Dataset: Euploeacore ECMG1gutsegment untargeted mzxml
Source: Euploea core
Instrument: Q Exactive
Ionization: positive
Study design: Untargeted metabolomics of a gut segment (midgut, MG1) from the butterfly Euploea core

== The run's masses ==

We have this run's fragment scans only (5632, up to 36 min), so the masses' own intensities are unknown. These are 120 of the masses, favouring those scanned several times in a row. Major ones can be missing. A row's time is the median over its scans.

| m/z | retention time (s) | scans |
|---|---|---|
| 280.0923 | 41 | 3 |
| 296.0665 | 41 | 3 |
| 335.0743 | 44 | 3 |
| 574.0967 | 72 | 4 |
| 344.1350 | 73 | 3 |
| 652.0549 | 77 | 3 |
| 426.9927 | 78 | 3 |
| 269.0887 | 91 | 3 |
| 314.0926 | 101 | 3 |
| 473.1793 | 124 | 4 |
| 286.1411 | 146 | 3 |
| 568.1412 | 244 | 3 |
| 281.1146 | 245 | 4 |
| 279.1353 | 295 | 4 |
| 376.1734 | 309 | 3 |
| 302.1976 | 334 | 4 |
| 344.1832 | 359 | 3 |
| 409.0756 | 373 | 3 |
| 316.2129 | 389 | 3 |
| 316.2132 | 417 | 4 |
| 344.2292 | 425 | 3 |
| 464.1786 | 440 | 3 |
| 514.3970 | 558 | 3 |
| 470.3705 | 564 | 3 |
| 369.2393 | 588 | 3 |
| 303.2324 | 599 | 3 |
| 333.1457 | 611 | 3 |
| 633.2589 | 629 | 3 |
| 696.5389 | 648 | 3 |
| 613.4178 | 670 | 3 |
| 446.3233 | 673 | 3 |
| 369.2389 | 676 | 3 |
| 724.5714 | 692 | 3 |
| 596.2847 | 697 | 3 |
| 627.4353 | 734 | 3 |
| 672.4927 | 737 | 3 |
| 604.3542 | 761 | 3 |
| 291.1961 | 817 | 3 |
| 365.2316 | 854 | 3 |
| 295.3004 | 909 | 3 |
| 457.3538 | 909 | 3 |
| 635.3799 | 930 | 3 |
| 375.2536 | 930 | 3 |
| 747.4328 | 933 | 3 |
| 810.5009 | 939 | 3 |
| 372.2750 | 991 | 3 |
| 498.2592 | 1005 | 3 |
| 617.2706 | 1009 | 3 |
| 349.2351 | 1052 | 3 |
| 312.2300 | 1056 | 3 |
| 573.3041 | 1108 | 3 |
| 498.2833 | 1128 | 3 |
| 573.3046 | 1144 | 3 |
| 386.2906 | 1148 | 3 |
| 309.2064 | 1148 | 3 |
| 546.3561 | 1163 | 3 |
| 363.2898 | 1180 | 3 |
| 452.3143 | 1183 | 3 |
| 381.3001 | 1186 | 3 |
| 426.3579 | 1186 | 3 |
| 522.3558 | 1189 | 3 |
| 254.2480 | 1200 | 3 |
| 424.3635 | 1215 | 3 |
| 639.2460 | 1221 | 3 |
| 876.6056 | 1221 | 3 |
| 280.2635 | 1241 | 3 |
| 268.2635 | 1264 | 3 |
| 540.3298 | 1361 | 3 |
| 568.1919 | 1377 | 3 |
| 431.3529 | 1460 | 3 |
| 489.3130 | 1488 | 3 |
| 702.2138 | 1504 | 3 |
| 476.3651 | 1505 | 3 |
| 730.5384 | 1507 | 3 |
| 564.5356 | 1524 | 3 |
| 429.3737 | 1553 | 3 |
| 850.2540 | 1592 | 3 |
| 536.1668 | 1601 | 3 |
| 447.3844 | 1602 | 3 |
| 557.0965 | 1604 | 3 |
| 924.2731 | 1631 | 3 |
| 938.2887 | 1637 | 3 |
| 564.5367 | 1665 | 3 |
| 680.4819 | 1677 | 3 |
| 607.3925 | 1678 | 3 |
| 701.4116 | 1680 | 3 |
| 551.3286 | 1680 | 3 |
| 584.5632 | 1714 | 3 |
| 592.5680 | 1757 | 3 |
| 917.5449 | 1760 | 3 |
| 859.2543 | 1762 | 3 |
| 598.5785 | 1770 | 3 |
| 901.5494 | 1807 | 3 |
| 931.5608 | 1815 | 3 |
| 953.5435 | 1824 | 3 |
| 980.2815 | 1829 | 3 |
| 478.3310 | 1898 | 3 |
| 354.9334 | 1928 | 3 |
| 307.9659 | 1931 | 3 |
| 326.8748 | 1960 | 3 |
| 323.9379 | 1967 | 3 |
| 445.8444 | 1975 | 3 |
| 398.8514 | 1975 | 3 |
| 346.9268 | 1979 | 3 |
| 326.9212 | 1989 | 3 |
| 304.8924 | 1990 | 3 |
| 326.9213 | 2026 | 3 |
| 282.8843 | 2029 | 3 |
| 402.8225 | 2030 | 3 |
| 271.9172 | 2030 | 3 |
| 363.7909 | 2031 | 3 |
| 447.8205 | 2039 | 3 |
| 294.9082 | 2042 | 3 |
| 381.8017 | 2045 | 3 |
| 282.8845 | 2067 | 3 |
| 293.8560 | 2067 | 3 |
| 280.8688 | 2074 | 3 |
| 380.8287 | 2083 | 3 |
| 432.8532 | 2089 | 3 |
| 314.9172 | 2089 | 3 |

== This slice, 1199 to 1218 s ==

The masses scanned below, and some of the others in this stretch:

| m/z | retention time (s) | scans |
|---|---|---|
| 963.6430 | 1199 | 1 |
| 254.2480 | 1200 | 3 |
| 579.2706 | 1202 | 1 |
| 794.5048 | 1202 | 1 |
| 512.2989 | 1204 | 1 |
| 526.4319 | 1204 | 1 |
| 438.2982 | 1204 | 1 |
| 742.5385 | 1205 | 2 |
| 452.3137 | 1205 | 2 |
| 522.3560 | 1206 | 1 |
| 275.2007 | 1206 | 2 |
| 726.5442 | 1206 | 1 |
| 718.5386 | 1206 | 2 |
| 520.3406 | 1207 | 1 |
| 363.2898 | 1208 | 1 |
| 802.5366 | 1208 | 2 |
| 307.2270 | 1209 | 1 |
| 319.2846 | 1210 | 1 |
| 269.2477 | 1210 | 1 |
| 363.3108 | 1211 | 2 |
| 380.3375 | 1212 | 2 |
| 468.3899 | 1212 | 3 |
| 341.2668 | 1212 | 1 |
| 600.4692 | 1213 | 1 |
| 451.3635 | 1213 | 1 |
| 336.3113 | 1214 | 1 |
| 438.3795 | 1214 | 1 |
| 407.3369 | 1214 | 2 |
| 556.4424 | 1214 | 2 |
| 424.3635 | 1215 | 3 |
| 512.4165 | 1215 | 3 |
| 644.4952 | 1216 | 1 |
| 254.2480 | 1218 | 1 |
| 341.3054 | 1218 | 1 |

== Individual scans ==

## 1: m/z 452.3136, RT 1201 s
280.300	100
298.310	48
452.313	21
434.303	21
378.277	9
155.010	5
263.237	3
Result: A weak lead: LPE O-17:1, C22H46NO6P, [M+H]+. A better scan would help confirm this. Estimated probability 0.54.
Peaks:
m/z 452.313 precursor
m/z 434.303 C22H45NO5P+ (loss of H2O)
m/z 378.277 C19H41NO4P+ (loss of C3H6O2)
m/z 298.310 C19H40NO+
m/z 280.300 C19H38N+
m/z 155.010 C3H8O5P+

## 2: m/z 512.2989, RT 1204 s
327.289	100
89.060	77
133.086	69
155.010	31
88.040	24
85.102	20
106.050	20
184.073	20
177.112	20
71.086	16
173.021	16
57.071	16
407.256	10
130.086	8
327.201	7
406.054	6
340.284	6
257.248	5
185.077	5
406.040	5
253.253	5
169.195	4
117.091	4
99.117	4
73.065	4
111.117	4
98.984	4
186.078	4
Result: A weak lead: LPS 17:0, C23H46NO9P, [M+H]+. Estimated probability 0.54.
Peaks:
m/z 407.256 C20H40O6P+
m/z 340.284 C20H38NO3+
m/z 327.289 C20H39O3+
m/z 257.248 C16H33O2+
m/z 253.253 C17H33O+
m/z 184.073 C5H15NO4P+
m/z 177.112 C8H17O4+
m/z 173.021 C3H10O6P+
m/z 169.195 C12H25+
m/z 155.010 C3H8O5P+
m/z 133.086 C6H13O3+
m/z 130.086 C6H12NO2+
m/z 117.091 C6H13O2+
m/z 111.117 C8H15+
m/z 106.050 C3H8NO3+
m/z 99.117 C7H15+
m/z 98.984 H4O4P+
m/z 89.060 C4H9O2+
m/z 88.040 C3H6NO2+
m/z 85.102 C6H13+
m/z 73.065 C4H9O+
m/z 71.086 C5H11+
m/z 57.071 C4H9+

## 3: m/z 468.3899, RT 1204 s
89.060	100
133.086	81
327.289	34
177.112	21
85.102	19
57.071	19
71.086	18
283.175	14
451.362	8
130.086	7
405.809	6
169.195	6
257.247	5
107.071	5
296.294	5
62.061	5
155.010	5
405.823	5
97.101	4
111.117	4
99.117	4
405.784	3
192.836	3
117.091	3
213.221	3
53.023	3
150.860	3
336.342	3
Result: Ion C24H54NO7+, likely [M+NH4]+ of C24H50O7; structure open. Estimated probability 0.82.
Peaks:
m/z 451.362 C24H51O7+ (loss of NH3)
m/z 283.175 C12H27O7+
m/z 257.247 C16H33O2+
m/z 169.195 C12H25+
m/z 107.071 C4H11O3+
m/z 97.101 C7H13+
m/z 85.102 C6H13+
m/z 71.086 C5H11+
m/z 57.071 C4H9+
Chance of each structure for C24H50O7 [M+NH4]+:
0.47 Hexaethylene glycol monododecyl ether, CCCCCCCCCCCCOCCOCCOCCOCCOCCOCCO
0.03 CCCCCCCCCCC(C)OCCOCCOCCOCCOCCOCCO (in silico)
0.50 not listed

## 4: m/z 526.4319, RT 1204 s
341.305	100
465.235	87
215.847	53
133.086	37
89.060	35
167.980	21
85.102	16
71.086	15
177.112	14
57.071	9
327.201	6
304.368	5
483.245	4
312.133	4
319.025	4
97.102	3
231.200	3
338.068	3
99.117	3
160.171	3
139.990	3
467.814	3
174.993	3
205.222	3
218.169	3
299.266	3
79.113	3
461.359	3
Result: Tentative composition C27H60NO8+. Some main peaks are unassigned, so the spectrum may be mixed.

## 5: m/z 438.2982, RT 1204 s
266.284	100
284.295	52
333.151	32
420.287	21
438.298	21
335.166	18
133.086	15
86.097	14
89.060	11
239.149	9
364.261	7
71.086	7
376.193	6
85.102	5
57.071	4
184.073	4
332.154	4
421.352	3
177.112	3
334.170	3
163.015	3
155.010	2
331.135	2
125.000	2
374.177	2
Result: Likely the lipid LPE O-16:1 (C21H44NO6P, [M+H]+). Estimated probability 0.89.
Peaks:
m/z 438.298 precursor
m/z 420.287 C21H43NO5P+ (loss of H2O)
m/z 364.261 C18H39NO4P+ (loss of C3H6O2)
m/z 284.295 C18H38NO+
m/z 266.284 C18H36N+
m/z 184.073 C5H15NO4P+
m/z 86.097 C5H12N+
m/z 85.102 C6H13+
m/z 71.086 C5H11+
m/z 57.071 C4H9+

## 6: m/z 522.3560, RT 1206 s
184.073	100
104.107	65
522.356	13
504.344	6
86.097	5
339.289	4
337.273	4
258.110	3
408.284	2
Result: [M+H]+ of LPC 18:1, C26H52NO7P (rule-based lipid annotation).
Peaks:
m/z 522.356 precursor
m/z 504.344 C26H51NO6P+ (loss of H2O)
m/z 184.073 C5H15NO4P+
m/z 104.107 C5H14NO+
m/z 86.097 C5H12N+

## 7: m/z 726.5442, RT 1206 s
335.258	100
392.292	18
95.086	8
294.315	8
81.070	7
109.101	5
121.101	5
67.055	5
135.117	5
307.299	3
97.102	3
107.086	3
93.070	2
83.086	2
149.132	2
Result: The ion is C41H77NO7P+. Estimated probability 0.98.
Peaks:
m/z 392.292 C20H43NO4P+
m/z 335.258 C21H35O3+
m/z 294.315 C20H40N+
m/z 135.117 C10H15+
m/z 121.101 C9H13+
m/z 109.101 C8H13+
m/z 95.086 C7H11+
m/z 81.070 C6H9+
m/z 67.055 C5H7+

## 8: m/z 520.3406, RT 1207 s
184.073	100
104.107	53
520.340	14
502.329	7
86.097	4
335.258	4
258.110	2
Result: lysophosphatidylcholine; LPC 18:2; C26H50NO7P; [M+H]+.
Peaks:
m/z 520.340 precursor
m/z 502.329 C26H49NO6P+ (loss of H2O)
m/z 335.258 C21H35O3+
m/z 184.073 C5H15NO4P+
m/z 104.107 C5H14NO+
m/z 86.097 C5H12N+

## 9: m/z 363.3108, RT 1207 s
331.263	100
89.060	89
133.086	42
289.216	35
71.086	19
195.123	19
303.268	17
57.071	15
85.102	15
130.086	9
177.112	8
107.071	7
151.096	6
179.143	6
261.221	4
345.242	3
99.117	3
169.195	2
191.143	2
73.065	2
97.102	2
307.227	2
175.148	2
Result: Tentatively 3,6,9,12-Tetraoxatetracosan-1-ol, CCCCCCCCCCCCOCCOCCOCCOCCO or a related isomer (C20H42O5, [M+H]+). Estimated probability 0.62. Class: Organooxygen compounds.
Peaks:
m/z 195.123 C8H19O5+
m/z 179.143 C12H19O+
m/z 151.096 C6H15O4+
m/z 107.071 C4H11O3+
m/z 85.102 C6H13+
m/z 71.086 C5H11+
m/z 57.071 C4H9+

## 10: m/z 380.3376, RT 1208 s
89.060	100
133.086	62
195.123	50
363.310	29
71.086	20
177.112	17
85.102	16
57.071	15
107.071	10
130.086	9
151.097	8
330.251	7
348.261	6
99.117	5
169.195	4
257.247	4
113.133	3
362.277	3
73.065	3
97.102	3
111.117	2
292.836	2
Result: Elutes with scan 9, and together they fit one molecule, C20H42O5, as [M+H]+ there and [M+NH4]+ here. Likely 3,6,9,12-Tetraoxatetracosan-1-ol, CCCCCCCCCCCCOCCOCCOCCOCCO or a close isomer (C20H42O5, [M+NH4]+). Estimated probability 0.79. Class: Organooxygen compounds.
Peaks:
m/z 363.310 C20H43O5+ (loss of NH3)
m/z 195.123 C8H19O5+
m/z 169.195 C12H25+
m/z 151.097 C6H15O4+
m/z 107.071 C4H11O3+
m/z 99.117 C7H15+
m/z 85.102 C6H13+
m/z 71.086 C5H11+
m/z 57.071 C4H9+

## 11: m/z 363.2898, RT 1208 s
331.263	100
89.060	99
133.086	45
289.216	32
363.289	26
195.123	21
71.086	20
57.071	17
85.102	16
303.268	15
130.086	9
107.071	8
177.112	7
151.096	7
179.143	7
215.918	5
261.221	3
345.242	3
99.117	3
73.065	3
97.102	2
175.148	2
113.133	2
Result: The ion is C23H39O3+. Estimated probability 0.94.
Peaks:
m/z 363.289 precursor
m/z 331.263 C22H35O2+ (loss of CH4O)
m/z 303.268 C21H35O+ (loss of C2H4O2)
m/z 289.216 C19H29O2+ (loss of C4H10O)
m/z 179.143 C12H19O+
m/z 107.071 C4H11O3+
m/z 85.102 C6H13+
m/z 71.086 C5H11+
m/z 57.071 C4H9+

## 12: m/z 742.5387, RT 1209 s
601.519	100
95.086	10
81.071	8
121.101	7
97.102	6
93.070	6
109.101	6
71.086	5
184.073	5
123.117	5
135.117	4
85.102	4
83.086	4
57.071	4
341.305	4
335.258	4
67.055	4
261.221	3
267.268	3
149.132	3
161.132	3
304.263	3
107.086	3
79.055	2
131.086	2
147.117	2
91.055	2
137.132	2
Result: The ion is C41H77NO8P+. Estimated probability 1.00. Class: Glycerophospholipids.
Peaks:
m/z 601.519 C39H69O4+
m/z 184.073 C5H15NO4P+
m/z 135.117 C10H15+
m/z 123.117 C9H15+
m/z 121.101 C9H13+
m/z 109.101 C8H13+
m/z 97.102 C7H13+
m/z 95.086 C7H11+
m/z 93.070 C7H9+
m/z 85.102 C6H13+
m/z 83.086 C6H11+
m/z 81.071 C6H9+
m/z 71.086 C5H11+

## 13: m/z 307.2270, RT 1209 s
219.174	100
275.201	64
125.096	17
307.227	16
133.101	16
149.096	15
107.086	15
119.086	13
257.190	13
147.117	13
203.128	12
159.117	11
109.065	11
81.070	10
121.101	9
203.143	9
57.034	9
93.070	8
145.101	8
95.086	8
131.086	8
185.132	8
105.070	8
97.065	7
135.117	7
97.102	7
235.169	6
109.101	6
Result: The ion is C19H31O3+. Estimated probability 1.00.
Peaks:
m/z 307.227 precursor
m/z 275.201 C18H27O2+ (loss of CH4O)
m/z 257.190 C18H25O+
m/z 235.169 C15H23O2+ (loss of C4H8O)
m/z 219.174 C15H23O+ (loss of C4H8O2)
m/z 203.143 C14H19O+
m/z 159.117 C12H15+
m/z 149.096 C10H13O+
m/z 147.117 C11H15+
m/z 145.101 C11H13+
m/z 135.117 C10H15+
m/z 133.101 C10H13+
m/z 131.086 C10H11+
m/z 125.096 C8H13O+
m/z 121.101 C9H13+
m/z 119.086 C9H11+
m/z 109.101 C8H13+
m/z 109.065 C7H9O+
m/z 107.086 C8H11+
m/z 105.070 C8H9+
m/z 97.102 C7H13+
m/z 97.065 C6H9O+
m/z 95.086 C7H11+
m/z 93.070 C7H9+
m/z 81.070 C6H9+
m/z 57.034 C3H5O+

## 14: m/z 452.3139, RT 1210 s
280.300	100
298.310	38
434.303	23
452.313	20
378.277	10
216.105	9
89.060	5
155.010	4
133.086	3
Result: A weak lead: LPE O-17:1, C22H46NO6P, [M+H]+. Estimated probability 0.63.
Peaks:
m/z 452.313 precursor
m/z 434.303 C22H45NO5P+ (loss of H2O)
m/z 378.277 C19H41NO4P+ (loss of C3H6O2)
m/z 298.310 C19H40NO+
m/z 280.300 C19H38N+
m/z 155.010 C3H8O5P+

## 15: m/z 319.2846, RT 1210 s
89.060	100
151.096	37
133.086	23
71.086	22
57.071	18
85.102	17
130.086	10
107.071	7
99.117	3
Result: Level 2: Triethylene Glycol Monododecyl Ether | C18H38O4 | [M+H]+ | CCCCCCCCCCCCOCCOCCOCCO Branching and double-bond position are not determined by this spectrum.
Peaks:
m/z 151.096 C6H15O4+
m/z 107.071 C4H11O3+
m/z 99.117 C7H15+
m/z 85.102 C6H13+
m/z 71.086 C5H11+
m/z 57.071 C4H9+

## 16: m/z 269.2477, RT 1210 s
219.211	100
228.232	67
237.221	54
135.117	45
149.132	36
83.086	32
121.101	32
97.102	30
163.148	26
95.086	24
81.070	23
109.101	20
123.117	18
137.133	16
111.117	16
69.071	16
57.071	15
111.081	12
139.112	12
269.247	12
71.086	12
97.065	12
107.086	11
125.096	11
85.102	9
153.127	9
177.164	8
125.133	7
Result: The ion is C17H33O2+. Estimated probability 1.00.
Peaks:
m/z 269.247 precursor
m/z 237.221 C16H29O+ (loss of CH4O)
m/z 219.211 C16H27+
m/z 153.127 C10H17O+
m/z 139.112 C9H15O+
m/z 137.133 C10H17+
m/z 135.117 C10H15+
m/z 125.133 C9H17+
m/z 125.096 C8H13O+
m/z 123.117 C9H15+
m/z 121.101 C9H13+
m/z 111.117 C8H15+
m/z 111.081 C7H11O+
m/z 109.101 C8H13+
m/z 107.086 C8H11+
m/z 97.102 C7H13+
m/z 97.065 C6H9O+
m/z 95.086 C7H11+
m/z 85.102 C6H13+
m/z 83.086 C6H11+
m/z 81.070 C6H9+
m/z 71.086 C5H11+
m/z 69.071 C5H9+
m/z 57.071 C4H9+

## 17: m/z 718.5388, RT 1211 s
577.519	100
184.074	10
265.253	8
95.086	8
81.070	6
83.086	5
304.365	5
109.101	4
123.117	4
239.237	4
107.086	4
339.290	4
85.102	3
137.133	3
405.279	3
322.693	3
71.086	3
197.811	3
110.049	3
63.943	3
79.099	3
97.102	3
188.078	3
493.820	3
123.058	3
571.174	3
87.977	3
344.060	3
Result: The ion is C39H77NO8P+. Estimated probability 0.99.
Peaks:
m/z 577.519 C37H69O4+
m/z 265.253 C18H33O+
m/z 239.237 C16H31O+
m/z 184.074 C5H15NO4P+
m/z 123.117 C9H15+
m/z 109.101 C8H13+
m/z 95.086 C7H11+
m/z 83.086 C6H11+
m/z 81.070 C6H9+

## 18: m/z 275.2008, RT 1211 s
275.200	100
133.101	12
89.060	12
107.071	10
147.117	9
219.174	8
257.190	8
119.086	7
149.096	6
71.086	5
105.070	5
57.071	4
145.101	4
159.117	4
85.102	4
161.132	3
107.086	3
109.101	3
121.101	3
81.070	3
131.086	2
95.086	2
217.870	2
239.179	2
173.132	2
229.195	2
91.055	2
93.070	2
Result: The ion is C18H27O2+. Estimated probability 1.00.
Peaks:
m/z 275.200 precursor
m/z 257.190 C18H25O+ (loss of H2O)
m/z 239.179 C18H23+ (loss of 2 H2O)
m/z 229.195 C17H25+ (loss of CH2O2)
m/z 219.174 C15H23O+ (loss of C3H4O)
m/z 173.132 C13H17+
m/z 161.132 C12H17+
m/z 159.117 C12H15+
m/z 149.096 C10H13O+
m/z 147.117 C11H15+
m/z 145.101 C11H13+
m/z 133.101 C10H13+
m/z 131.086 C10H11+
m/z 121.101 C9H13+
m/z 119.086 C9H11+
m/z 109.101 C8H13+
m/z 107.086 C8H11+
m/z 105.070 C8H9+
m/z 95.086 C7H11+
m/z 93.070 C7H9+
m/z 91.055 C7H7+
m/z 85.102 C6H13+
m/z 81.070 C6H9+
m/z 71.086 C5H11+
m/z 57.071 C4H9+

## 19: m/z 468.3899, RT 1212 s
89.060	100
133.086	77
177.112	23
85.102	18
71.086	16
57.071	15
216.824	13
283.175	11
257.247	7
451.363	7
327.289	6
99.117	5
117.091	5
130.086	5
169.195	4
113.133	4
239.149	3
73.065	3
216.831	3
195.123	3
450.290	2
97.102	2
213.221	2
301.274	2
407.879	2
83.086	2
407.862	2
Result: Tentatively Hexaethylene glycol monododecyl ether, CCCCCCCCCCCCOCCOCCOCCOCCOCCOCCO or a related isomer (C24H50O7, [M+NH4]+). Estimated probability 0.56.
Peaks:
m/z 451.363 C24H51O7+ (loss of NH3)
m/z 283.175 C12H27O7+
m/z 257.247 C16H33O2+
m/z 169.195 C12H25+
m/z 117.091 C6H13O2+
m/z 99.117 C7H15+
m/z 85.102 C6H13+
m/z 71.086 C5H11+
m/z 57.071 C4H9+

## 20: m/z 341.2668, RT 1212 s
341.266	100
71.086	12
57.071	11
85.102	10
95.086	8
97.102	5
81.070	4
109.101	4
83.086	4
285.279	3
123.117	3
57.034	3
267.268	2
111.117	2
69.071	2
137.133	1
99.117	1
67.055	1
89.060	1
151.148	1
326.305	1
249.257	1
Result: Appears at about the same time as scan 15, and together they fit one molecule, C18H38O4, as [M+H]+ there and [M+Na]+ here. Likely Triethylene Glycol Monododecyl Ether, CCCCCCCCCCCCOCCOCCOCCO or a close isomer (C18H38O4, [M+Na]+). This ion alone may not settle the call. Estimated probability 0.71.
Peaks:
m/z 341.266 precursor
m/z 267.268 C18H35O+
m/z 249.257 C18H33+
m/z 151.148 C11H19+
m/z 137.133 C10H17+
m/z 123.117 C9H15+
m/z 111.117 C8H15+
m/z 109.101 C8H13+
m/z 99.117 C7H15+
m/z 97.102 C7H13+
m/z 95.086 C7H11+
m/z 85.102 C6H13+
m/z 83.086 C6H11+
m/z 81.070 C6H9+
m/z 71.086 C5H11+
m/z 69.071 C5H9+
m/z 67.055 C5H7+
m/z 57.071 C4H9+
m/z 57.034 C3H5O+

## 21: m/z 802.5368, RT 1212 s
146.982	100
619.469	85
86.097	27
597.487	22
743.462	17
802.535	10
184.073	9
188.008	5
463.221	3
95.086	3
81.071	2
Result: Ion C44H78NNaO8P+, likely [M+Na]+ of C44H78NO8P; structure open. Estimated probability 0.96. Class: Glycerophospholipids.
Peaks:
m/z 802.535 precursor
m/z 743.462 C41H69NaO8P+ (loss of C3H9N)
m/z 188.008 C4H8NNaO4P+
m/z 146.982 C2H5NaO4P+
m/z 86.097 C5H12N+

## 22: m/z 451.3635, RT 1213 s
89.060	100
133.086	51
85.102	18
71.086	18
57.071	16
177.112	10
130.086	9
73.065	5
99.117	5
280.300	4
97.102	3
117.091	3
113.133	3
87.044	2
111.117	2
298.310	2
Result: Comes out with scan 19, and the two masses fit one molecule, C24H50O7, as [M+NH4]+ there and [M+H]+ here. Tentatively Hexaethylene glycol monododecyl ether, CCCCCCCCCCCCOCCOCCOCCOCCOCCOCCO or a related isomer (C24H50O7, [M+H]+). Estimated probability 0.55.
Peaks:
m/z 99.117 C7H15+
m/z 85.102 C6H13+
m/z 73.065 C4H9O+
m/z 71.086 C5H11+
m/z 57.071 C4H9+

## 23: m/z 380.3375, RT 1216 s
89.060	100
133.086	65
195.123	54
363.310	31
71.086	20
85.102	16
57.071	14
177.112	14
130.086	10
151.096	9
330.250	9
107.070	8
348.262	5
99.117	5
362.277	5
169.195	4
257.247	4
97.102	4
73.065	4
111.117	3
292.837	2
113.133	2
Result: Elutes with scan 9, and the two masses fit one molecule, C20H42O5, as [M+H]+ there and [M+NH4]+ here. Likely 3,6,9,12-Tetraoxatetracosan-1-ol, CCCCCCCCCCCCOCCOCCOCCOCCO or a close isomer (C20H42O5, [M+NH4]+). Estimated probability 0.78.
Peaks:
m/z 363.310 C20H43O5+ (loss of NH3)
m/z 195.123 C8H19O5+
m/z 169.195 C12H25+
m/z 151.096 C6H15O4+
m/z 107.070 C4H11O3+
m/z 99.117 C7H15+
m/z 85.102 C6H13+
m/z 71.086 C5H11+
m/z 57.071 C4H9+

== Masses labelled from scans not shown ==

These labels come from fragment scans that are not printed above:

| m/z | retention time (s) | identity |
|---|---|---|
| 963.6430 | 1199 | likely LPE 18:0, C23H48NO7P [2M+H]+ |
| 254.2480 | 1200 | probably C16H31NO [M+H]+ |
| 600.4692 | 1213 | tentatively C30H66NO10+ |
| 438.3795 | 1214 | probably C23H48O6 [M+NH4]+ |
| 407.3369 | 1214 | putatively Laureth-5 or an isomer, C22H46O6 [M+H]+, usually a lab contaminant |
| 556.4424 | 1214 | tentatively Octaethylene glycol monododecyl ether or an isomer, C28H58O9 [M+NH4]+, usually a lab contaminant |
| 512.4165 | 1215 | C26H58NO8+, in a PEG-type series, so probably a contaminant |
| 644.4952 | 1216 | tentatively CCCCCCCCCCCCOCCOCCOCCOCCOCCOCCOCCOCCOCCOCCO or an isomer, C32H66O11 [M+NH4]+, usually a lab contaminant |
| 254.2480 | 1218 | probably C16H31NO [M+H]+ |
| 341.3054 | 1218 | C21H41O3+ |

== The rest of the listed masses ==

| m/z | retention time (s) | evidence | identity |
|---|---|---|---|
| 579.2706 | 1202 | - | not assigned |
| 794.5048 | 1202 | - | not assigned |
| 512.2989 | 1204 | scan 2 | tentatively LPS 17:0, C23H46NO9P [M+H]+ |
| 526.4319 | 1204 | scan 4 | tentatively C27H60NO8+ (the spectrum may be mixed) |
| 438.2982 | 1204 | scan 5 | likely LPE O-16:1, C21H44NO6P [M+H]+ |
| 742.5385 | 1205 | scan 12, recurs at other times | C41H77NO8P+ (perhaps background, or a peak's tail) |
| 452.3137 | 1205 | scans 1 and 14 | tentatively LPE O-17:1, C22H46NO6P [M+H]+ |
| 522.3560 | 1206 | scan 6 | LPC 18:1, C26H52NO7P [M+H]+ |
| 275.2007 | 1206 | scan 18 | C18H27O2+ |
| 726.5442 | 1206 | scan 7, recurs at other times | C41H77NO7P+ (perhaps background, or a peak's tail) |
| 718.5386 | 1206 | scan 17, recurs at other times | C39H77NO8P+ (perhaps background, or a peak's tail) |
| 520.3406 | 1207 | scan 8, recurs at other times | LPC 18:2, C26H50NO7P [M+H]+ (perhaps background, or a peak's tail) |
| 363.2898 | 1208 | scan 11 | C23H39O3+ |
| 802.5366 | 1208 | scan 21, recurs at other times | probably C44H78NO8P [M+Na]+ (perhaps background, or a peak's tail) |
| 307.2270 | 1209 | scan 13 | C19H31O3+ |
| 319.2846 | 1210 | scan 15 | putatively Triethylene Glycol Monododecyl Ether or an isomer, C18H38O4 [M+H]+, usually a lab contaminant |
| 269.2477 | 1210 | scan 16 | C17H33O2+ |
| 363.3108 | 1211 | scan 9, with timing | probably [M+H]+ of the molecule that gives 380.3375 (likely 3,6,9,12-Tetraoxatetracosan-1-ol or an isomer), usually a lab contaminant |
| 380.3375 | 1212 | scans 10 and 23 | likely 3,6,9,12-Tetraoxatetracosan-1-ol or an isomer, C20H42O5 [M+NH4]+, usually a lab contaminant |
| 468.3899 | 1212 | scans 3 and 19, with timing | probably [M+NH4]+ of the molecule that gives 451.3635 (tentatively Hexaethylene glycol monododecyl ether or an isomer), usually a lab contaminant |
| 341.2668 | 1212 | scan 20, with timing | probably [M+Na]+ of the molecule that gives 319.2846 (putatively Triethylene Glycol Monododecyl Ether or an isomer), usually a lab contaminant |
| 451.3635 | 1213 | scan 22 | tentatively Hexaethylene glycol monododecyl ether or an isomer, C24H50O7 [M+H]+, usually a lab contaminant |
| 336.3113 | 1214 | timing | probably [M+NH4]+ of the molecule that gives 319.2846 (putatively Triethylene Glycol Monododecyl Ether or an isomer), usually a lab contaminant |
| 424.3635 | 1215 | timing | probably [M+NH4]+ of the molecule that gives 407.3369 (putatively Laureth-5 or an isomer), usually a lab contaminant |

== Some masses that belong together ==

- At 1210 s, 3 masses probably come from one molecule, putatively Triethylene Glycol Monododecyl Ether or an isomer (C18H38O4), usually a lab contaminant: 319.2846 [M+H]+, 341.2668 [M+Na]+ and 336.3113 [M+NH4]+.
- At 1212 s, 2 masses probably come from one molecule, likely 3,6,9,12-Tetraoxatetracosan-1-ol or an isomer (C20H42O5), usually a lab contaminant: 380.3375 [M+NH4]+ and 363.3108 [M+H]+.
- At 1213 s, 2 masses probably come from one molecule, tentatively Hexaethylene glycol monododecyl ether or an isomer (C24H50O7), usually a lab contaminant: 451.3635 [M+H]+ and 468.3899 [M+NH4]+.
- At 1214 s, 2 masses probably come from one molecule, putatively Laureth-5 or an isomer (C22H46O6), usually a lab contaminant: 407.3369 [M+H]+ and 424.3635 [M+NH4]+.